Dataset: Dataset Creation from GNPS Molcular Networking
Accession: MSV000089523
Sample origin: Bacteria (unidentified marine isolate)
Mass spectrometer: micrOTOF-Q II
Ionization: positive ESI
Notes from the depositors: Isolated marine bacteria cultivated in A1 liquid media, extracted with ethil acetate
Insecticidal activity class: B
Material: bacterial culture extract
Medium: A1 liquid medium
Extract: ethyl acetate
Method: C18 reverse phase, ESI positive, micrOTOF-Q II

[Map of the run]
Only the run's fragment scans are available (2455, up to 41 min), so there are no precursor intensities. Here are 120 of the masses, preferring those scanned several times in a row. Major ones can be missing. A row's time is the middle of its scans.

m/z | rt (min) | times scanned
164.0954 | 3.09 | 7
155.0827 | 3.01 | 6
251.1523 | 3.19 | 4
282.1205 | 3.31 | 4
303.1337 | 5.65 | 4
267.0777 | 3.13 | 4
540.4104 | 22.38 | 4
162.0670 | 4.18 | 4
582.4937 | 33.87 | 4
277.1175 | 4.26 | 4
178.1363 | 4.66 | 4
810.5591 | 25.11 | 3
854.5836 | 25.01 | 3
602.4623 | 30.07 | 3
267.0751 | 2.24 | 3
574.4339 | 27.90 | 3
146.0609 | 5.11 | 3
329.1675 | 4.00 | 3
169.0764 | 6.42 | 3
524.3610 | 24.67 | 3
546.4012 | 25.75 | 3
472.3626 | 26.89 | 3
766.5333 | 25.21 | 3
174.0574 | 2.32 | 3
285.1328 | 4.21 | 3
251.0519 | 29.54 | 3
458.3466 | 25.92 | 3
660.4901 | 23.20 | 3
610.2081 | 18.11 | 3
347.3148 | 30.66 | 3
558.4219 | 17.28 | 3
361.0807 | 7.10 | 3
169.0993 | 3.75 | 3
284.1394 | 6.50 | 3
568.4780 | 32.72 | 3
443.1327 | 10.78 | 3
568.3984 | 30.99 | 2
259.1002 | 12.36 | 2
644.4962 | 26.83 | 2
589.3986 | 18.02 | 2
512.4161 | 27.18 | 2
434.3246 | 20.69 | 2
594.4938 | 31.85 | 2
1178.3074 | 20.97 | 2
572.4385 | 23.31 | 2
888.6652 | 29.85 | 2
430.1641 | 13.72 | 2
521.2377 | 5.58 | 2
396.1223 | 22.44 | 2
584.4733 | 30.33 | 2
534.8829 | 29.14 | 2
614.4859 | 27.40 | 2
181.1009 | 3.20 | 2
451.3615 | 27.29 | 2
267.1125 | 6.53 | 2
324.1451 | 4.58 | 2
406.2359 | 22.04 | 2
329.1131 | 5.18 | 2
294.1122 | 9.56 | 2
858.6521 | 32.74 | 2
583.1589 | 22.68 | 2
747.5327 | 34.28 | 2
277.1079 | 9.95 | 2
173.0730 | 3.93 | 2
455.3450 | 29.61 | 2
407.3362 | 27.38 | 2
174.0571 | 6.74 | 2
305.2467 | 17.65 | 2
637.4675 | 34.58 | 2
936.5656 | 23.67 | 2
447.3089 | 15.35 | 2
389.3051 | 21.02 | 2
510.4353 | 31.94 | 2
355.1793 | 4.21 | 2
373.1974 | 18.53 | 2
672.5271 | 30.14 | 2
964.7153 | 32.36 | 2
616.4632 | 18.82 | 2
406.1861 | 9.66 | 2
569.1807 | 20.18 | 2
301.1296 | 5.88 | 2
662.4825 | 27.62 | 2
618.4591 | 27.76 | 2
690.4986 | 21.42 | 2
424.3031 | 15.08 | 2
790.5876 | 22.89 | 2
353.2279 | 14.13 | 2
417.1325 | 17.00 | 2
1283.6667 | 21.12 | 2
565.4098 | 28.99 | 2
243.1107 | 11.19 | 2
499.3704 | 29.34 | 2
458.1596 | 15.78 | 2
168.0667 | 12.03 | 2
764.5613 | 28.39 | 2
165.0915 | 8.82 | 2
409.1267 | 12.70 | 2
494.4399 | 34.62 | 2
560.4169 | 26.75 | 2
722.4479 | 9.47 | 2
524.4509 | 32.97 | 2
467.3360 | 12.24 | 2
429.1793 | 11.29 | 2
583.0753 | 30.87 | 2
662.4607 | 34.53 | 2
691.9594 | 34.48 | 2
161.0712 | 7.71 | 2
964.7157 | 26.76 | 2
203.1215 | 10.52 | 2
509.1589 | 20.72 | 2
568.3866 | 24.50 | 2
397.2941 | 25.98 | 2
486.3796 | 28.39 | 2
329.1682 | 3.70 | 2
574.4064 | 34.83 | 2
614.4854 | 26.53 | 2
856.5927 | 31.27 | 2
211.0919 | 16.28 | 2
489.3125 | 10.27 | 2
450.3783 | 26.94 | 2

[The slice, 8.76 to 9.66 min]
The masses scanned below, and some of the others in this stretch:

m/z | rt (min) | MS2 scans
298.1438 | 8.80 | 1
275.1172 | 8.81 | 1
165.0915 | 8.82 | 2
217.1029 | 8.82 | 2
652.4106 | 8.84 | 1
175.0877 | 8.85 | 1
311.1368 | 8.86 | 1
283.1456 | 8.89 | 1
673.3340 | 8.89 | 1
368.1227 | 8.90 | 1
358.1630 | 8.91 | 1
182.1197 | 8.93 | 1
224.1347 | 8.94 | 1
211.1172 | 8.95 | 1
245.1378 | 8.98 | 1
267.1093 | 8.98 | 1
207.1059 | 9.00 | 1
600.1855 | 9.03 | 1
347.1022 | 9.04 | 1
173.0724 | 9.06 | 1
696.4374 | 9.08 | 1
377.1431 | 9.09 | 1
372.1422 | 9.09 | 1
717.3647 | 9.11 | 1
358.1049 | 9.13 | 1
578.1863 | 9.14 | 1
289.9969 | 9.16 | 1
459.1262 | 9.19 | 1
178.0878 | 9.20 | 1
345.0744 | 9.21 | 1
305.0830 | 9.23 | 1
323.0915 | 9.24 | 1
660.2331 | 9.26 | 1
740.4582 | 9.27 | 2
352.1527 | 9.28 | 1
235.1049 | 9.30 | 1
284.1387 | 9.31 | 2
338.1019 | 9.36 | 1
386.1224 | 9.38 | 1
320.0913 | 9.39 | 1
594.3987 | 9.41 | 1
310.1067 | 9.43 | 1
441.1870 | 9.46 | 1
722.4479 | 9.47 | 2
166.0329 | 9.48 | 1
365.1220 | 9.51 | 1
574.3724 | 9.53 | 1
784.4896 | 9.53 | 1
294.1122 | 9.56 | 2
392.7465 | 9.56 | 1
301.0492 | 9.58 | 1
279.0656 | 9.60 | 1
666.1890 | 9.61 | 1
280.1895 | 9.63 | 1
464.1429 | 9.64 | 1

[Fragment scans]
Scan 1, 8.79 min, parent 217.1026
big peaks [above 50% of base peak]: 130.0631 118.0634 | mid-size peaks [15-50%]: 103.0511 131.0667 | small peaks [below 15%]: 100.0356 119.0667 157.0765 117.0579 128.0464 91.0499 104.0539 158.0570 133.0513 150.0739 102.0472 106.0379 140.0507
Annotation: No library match. Formula candidates: C9H17N2O2S+ 0.25.

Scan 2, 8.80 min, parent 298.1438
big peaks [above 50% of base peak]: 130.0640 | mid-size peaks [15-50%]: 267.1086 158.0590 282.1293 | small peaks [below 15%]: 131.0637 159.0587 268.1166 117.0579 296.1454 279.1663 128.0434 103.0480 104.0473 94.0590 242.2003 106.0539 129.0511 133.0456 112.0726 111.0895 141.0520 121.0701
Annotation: Ion formula probably C18H20NO3+.
Peaks:
  130.0640: C9H8N+ loss of C9H12O3
  158.0590: C10H8NO+ loss of C8H12O2

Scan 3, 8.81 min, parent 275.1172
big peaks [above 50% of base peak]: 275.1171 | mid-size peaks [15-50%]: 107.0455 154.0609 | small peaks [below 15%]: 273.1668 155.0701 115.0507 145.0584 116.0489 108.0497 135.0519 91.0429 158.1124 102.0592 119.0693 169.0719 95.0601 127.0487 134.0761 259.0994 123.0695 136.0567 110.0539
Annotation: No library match. No formula scored well. Small ions: 145.0584 C5H9N2O3+, 119.0693 C5H11O3+.

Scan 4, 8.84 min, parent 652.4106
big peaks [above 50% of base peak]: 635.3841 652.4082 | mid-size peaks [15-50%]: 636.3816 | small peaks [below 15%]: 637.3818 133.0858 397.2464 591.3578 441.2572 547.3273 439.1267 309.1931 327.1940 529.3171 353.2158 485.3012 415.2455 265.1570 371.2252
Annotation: Composition C28H62NO15+; not identified further. Likely class: Organooxygen compounds.
Peaks:
  133.0858: C6H13O3+
  591.3578: C26H55O14+ loss of C2H7NO
  635.3841: C28H59O15+ loss of NH3
  636.3816: C27H58NO15+ loss of CH4
  652.4082: precursor

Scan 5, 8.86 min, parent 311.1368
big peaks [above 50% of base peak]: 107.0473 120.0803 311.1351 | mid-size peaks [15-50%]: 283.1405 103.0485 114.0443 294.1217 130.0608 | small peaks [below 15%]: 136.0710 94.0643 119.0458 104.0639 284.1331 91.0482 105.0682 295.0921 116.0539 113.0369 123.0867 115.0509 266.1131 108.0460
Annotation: Ion formula probably C18H19N2O3+. This scan alone may not settle the call.
Peaks:
  91.0482: C2H7N2O2+
  94.0643: C6H8N+
  103.0485: C3H7N2O2+
  105.0682: C8H9+
  107.0473: C7H7O+
  113.0369: C9H5+ loss of C9H14N2O3
  115.0509: C4H7N2O2+ loss of C14H12O
  119.0458: C3H7N2O3+ loss of C15H12
  120.0803: C8H10N+ loss of C10H9NO3
  283.1405: C17H19N2O2+ loss of CO
  311.1351: precursor
Chance of each structure for C18H18N2O3 [M+H]+:
  cyclo(L-Tyr-Phe), O=C1NC(Cc2ccc(O)cc2)C(=O)NC1Cc1ccccc1 39%
  something else 61%

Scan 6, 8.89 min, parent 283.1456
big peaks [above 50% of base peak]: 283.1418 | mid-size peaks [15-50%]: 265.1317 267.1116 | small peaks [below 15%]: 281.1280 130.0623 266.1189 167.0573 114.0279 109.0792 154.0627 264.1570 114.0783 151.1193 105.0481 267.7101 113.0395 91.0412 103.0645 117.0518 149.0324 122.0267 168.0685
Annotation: Ion C17H19N2O2+, likely [M+H]+ of C17H18N2O2; structure open.
Peaks:
  265.1317: C17H17N2O+ loss of H2O
  266.1189: C17H16NO2+ loss of NH3
  267.1116: C16H15N2O2+ loss of CH4
  283.1418: precursor

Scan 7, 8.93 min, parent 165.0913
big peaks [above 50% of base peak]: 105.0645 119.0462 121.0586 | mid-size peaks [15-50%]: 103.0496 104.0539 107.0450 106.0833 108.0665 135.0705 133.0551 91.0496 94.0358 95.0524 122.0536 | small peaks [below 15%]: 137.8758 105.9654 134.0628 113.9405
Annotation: Ion formula probably C10H13O2+. Some main peaks are unassigned, so the spectrum may be mixed.

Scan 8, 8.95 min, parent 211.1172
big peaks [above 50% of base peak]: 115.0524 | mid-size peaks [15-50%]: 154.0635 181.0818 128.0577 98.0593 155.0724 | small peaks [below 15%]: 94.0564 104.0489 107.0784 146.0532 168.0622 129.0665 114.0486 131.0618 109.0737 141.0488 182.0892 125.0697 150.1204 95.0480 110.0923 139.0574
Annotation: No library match. No formula scored well.

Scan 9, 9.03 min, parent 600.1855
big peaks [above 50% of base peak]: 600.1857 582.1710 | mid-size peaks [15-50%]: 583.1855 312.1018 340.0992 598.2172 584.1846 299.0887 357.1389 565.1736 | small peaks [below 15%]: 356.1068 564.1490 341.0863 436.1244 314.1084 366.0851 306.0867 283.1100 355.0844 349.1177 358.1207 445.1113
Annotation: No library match. Formula candidates: C33H30NO10+ 0.51. If C33H30NO10+: assigned product ions: 582.1710 C33H28NO9+, 445.1113 C22H21O10+, 436.1244 C20H22NO10+, 358.1207 C26H16NO+, 356.1068 C26H14NO+, 349.1177 C25H17O2+, 341.0863 C15H17O9+, 340.0992 C15H18NO8+, 312.1018 C21H14NO2+, 299.0887 C17H15O5+, 283.1100 C21H15O+. Losses from the precursor: H2O to 582.1710.

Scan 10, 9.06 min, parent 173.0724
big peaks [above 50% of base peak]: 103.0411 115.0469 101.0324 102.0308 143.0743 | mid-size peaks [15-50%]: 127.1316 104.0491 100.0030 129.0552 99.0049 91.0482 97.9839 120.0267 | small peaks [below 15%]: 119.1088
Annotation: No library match. No formula scored well.

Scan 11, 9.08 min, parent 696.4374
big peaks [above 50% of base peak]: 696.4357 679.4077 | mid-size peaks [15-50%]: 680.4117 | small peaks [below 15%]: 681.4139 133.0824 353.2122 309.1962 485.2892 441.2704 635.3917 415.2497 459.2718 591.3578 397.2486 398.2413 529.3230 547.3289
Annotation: Tentatively HO-PEG15-OH, OCCOCCOCCOCCOCCOCCOCCOCCOCCOCCOCCOCCOCCOCCOCCO (C30H62O16, [M+NH4]+).
Peaks:
  679.4077: C30H63O16+ loss of NH3
  696.4357: precursor
Chance of each structure for C30H62O16 [M+NH4]+:
  HO-PEG15-OH, OCCOCCOCCOCCOCCOCCOCCOCCOCCOCCOCCOCCOCCOCCOCCO 55%
  something else 45%

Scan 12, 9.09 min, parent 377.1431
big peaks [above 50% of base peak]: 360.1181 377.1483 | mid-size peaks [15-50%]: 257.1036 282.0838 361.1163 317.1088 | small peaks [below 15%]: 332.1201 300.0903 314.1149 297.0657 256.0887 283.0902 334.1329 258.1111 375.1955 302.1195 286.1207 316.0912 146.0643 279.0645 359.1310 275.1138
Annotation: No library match. No formula scored well. Losses from the precursor: CH3NO to 332.1201.

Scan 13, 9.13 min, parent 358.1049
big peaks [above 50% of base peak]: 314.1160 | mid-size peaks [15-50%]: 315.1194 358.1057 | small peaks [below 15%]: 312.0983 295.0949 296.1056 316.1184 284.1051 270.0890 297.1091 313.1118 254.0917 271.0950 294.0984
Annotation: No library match. Formula candidates: C20H17NNaO4+ 0.08. Losses from the precursor: CO2 to 314.1160.

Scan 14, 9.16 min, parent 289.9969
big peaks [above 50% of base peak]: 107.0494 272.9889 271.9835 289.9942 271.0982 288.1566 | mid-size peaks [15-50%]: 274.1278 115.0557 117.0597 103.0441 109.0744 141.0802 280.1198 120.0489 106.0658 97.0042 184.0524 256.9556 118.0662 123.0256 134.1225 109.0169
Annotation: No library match. Formula candidates: C9H13BrN3OS+ 0.14. Losses from the precursor: H2O to 271.9835.

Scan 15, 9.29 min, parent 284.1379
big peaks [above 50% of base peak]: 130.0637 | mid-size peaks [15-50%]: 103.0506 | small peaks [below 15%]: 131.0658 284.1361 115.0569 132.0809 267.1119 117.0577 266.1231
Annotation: cyclo(L-Trp-L-Pro), O=C1NC(Cc2c[nH]c3ccccc23)C(=O)N2CCCC12 or a close isomer (C16H17N3O2, [M+H]+). Likely class: Carboxylic acids and derivatives.
Peaks:
  103.0506: C3H7N2O2+ loss of C13H11N
  130.0637: C9H8N+ loss of C7H10N2O2
  132.0809: C9H10N+ loss of C7H8N2O2
  284.1361: precursor

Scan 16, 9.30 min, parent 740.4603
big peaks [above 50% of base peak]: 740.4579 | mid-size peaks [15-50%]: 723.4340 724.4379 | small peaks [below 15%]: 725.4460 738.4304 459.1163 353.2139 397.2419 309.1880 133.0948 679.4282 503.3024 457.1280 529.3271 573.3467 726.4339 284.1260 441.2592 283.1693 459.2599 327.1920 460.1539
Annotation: Tentatively HO-PEG16-OH, OCCOCCOCCOCCOCCOCCOCCOCCOCCOCCOCCOCCOCCOCCOCCOCCO or a related isomer (C32H66O17, [M+NH4]+).
Peaks:
  309.1880: C14H29O7+
  353.2139: C16H33O8+
  397.2419: C18H37O9+
  723.4340: C32H67O17+ loss of NH3
  740.4579: precursor
Chance of each structure for C32H66O17 [M+NH4]+:
  HO-PEG16-OH, OCCOCCOCCOCCOCCOCCOCCOCCOCCOCCOCCOCCOCCOCCOCCOCCO 50%
  something else 50%

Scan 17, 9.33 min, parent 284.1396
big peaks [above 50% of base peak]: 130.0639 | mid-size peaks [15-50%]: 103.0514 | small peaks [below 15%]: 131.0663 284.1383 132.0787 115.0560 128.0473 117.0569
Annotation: Tentatively cyclo(L-Trp-L-Pro), O=C1NC(Cc2c[nH]c3ccccc23)C(=O)N2CCCC12 or a related isomer (C16H17N3O2, [M+H]+).
Peaks:
  103.0514: C3H7N2O2+ loss of C13H11N
  130.0639: C9H8N+ loss of C7H10N2O2
  132.0787: C9H10N+ loss of C7H8N2O2
  284.1383: precursor
Chance of each structure for C16H17N3O2 [M+H]+:
  cyclo(L-Trp-L-Pro), O=C1NC(Cc2c[nH]c3ccccc23)C(=O)N2CCCC12 40%
  something else 60%

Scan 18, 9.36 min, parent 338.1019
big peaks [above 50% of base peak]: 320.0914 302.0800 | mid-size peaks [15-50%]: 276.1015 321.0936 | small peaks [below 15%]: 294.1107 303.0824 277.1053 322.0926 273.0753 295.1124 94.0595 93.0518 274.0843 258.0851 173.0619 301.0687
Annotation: Ion formula probably C19H16NO5+.
Peaks:
  276.1015: C18H14NO2+ loss of CH2O3
  294.1107: C18H16NO3+ loss of CO2
  302.0800: C19H12NO3+ loss of 2 H2O
  320.0914: C19H14NO4+ loss of H2O
Chance of each structure for C19H15NO5 [M+H]+:
  CC(=Nc1ccccc1C(=O)O)c1c(O)ccc2c(C)cc(=O)oc12 16%
  something else 84%

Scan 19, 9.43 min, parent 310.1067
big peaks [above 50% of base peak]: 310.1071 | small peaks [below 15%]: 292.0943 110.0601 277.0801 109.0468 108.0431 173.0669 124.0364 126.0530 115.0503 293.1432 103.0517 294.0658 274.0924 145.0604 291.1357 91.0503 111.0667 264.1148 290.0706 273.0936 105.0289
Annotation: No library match. Formula candidates: C13H16N3O6+ 0.13. Losses from the precursor: H2O to 292.0943.

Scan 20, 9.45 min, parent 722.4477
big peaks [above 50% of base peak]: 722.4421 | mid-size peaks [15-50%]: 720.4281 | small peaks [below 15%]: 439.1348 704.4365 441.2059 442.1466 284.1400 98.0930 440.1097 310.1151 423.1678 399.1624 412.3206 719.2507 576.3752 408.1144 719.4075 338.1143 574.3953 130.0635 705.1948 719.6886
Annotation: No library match. No formula scored well.

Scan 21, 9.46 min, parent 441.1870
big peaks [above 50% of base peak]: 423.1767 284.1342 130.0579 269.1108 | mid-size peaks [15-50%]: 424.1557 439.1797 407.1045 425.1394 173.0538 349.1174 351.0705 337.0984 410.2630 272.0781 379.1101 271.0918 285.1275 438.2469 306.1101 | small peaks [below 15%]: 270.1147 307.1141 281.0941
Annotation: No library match. No formula scored well. Losses from the precursor: NH3 to 424.1557, H2O to 423.1767.

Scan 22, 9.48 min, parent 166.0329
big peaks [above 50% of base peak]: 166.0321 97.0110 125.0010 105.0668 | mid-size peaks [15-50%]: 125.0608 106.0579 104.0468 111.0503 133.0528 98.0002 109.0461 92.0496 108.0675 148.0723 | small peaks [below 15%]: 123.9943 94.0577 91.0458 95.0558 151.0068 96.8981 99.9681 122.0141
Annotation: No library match. No formula scored well. Small ions: 92.0496 C6H6N+.

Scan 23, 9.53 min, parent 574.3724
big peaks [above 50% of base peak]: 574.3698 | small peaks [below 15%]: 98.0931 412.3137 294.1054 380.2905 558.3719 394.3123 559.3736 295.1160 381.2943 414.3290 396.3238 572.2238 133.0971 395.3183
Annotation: Ion C33H52NO7+, likely [M+H]+ of C33H51NO7; structure open.

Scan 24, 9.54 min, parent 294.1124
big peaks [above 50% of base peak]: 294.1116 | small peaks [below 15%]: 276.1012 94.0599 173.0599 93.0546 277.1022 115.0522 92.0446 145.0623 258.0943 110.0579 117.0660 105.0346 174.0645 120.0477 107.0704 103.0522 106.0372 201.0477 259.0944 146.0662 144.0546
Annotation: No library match. Formula candidates: C10H20N3O5S+ 0.38. Losses from the precursor: H2O to 276.1012.

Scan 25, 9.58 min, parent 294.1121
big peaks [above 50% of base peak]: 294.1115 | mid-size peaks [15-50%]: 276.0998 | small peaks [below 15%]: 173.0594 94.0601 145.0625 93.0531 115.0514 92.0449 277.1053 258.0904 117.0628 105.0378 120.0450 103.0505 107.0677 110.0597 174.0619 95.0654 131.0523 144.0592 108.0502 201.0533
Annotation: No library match. Formula candidates: C10H20N3O5S+ 0.32. Losses from the precursor: H2O to 276.0998, 2 H2O to 258.0904. Small ions: 93.0531 C3H9O3+.

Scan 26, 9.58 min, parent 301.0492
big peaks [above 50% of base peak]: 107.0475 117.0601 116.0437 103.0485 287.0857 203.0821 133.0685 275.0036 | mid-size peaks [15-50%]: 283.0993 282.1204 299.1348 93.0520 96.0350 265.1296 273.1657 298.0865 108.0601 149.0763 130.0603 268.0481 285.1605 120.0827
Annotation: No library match. No formula scored well. Small ions: 103.0485 C3H7N2O2+.

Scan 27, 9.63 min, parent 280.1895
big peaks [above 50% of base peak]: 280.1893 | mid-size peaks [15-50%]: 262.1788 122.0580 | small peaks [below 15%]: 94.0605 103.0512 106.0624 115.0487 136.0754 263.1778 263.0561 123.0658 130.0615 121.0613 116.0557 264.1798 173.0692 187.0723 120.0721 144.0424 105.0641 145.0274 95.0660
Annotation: Ion C16H26NO3+, likely [M+H]+ of C16H25NO3; structure open.
Peaks:
  122.0580: C7H8NO+ loss of C9H18O2
  136.0754: C8H10NO+ loss of C8H16O2
  144.0424: C9H6NO+
  145.0274: C9H5O2+
  262.1788: C16H24NO2+ loss of H2O
  280.1893: precursor

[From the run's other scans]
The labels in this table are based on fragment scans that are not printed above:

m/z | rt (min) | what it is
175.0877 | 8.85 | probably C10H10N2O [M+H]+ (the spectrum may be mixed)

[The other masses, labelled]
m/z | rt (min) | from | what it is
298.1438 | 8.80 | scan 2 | tentatively C18H20NO3+
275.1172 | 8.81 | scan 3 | unlabelled
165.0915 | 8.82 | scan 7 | tentatively C10H13O2+ (the spectrum may be mixed)
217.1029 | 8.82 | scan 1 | unlabelled
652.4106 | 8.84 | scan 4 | C28H62NO15+, in a PEG-type series, so probably a contaminant
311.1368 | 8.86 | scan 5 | tentatively C18H19N2O3+
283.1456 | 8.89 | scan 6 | probably C17H18N2O2 [M+H]+
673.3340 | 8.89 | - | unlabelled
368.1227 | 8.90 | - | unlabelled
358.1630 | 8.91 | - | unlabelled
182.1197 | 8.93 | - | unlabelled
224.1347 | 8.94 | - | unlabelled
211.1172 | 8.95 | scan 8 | unlabelled
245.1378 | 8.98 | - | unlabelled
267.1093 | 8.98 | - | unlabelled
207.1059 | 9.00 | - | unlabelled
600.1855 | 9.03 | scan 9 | unlabelled
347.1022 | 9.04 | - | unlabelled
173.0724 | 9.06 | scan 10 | unlabelled
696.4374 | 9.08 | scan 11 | tentatively HO-PEG15-OH, C30H62O16 [M+NH4]+, usually a lab contaminant
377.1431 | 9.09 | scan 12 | unlabelled
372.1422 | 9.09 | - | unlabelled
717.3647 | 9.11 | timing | probably [M+K]+ of the molecule that gives 696.4374 (tentatively HO-PEG15-OH), usually a lab contaminant
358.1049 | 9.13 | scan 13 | unlabelled
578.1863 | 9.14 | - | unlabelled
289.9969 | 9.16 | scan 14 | unlabelled
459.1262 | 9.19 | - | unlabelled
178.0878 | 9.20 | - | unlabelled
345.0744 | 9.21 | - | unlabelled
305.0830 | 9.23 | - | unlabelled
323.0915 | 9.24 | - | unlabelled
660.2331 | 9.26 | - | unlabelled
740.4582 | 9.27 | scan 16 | tentatively HO-PEG16-OH or an isomer, C32H66O17 [M+NH4]+, usually a lab contaminant
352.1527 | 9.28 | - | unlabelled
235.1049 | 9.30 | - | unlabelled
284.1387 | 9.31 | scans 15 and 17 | cyclo(L-Trp-L-Pro) or an isomer, C16H17N3O2 [M+H]+
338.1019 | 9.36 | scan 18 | tentatively C19H16NO5+
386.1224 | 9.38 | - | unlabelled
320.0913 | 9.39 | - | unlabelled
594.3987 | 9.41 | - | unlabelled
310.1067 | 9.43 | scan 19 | unlabelled
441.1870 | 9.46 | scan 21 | unlabelled
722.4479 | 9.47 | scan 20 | unlabelled
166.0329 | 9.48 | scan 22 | unlabelled
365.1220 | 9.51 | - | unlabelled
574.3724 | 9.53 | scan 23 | probably C33H51NO7 [M+H]+
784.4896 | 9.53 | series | likely a PEG-type polymer or detergent, in a series 44.026 Da apart in neutral mass
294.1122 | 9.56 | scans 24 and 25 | unlabelled
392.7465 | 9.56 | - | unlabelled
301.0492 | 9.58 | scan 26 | unlabelled
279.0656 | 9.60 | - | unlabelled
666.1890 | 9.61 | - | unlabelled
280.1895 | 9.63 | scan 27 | probably C16H25NO3 [M+H]+
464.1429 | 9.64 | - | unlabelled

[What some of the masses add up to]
- At 9.08 min, 2 masses probably come from one molecule, tentatively HO-PEG15-OH (C30H62O16), usually a lab contaminant: 696.4374 [M+NH4]+ and 717.3647 [M+K]+.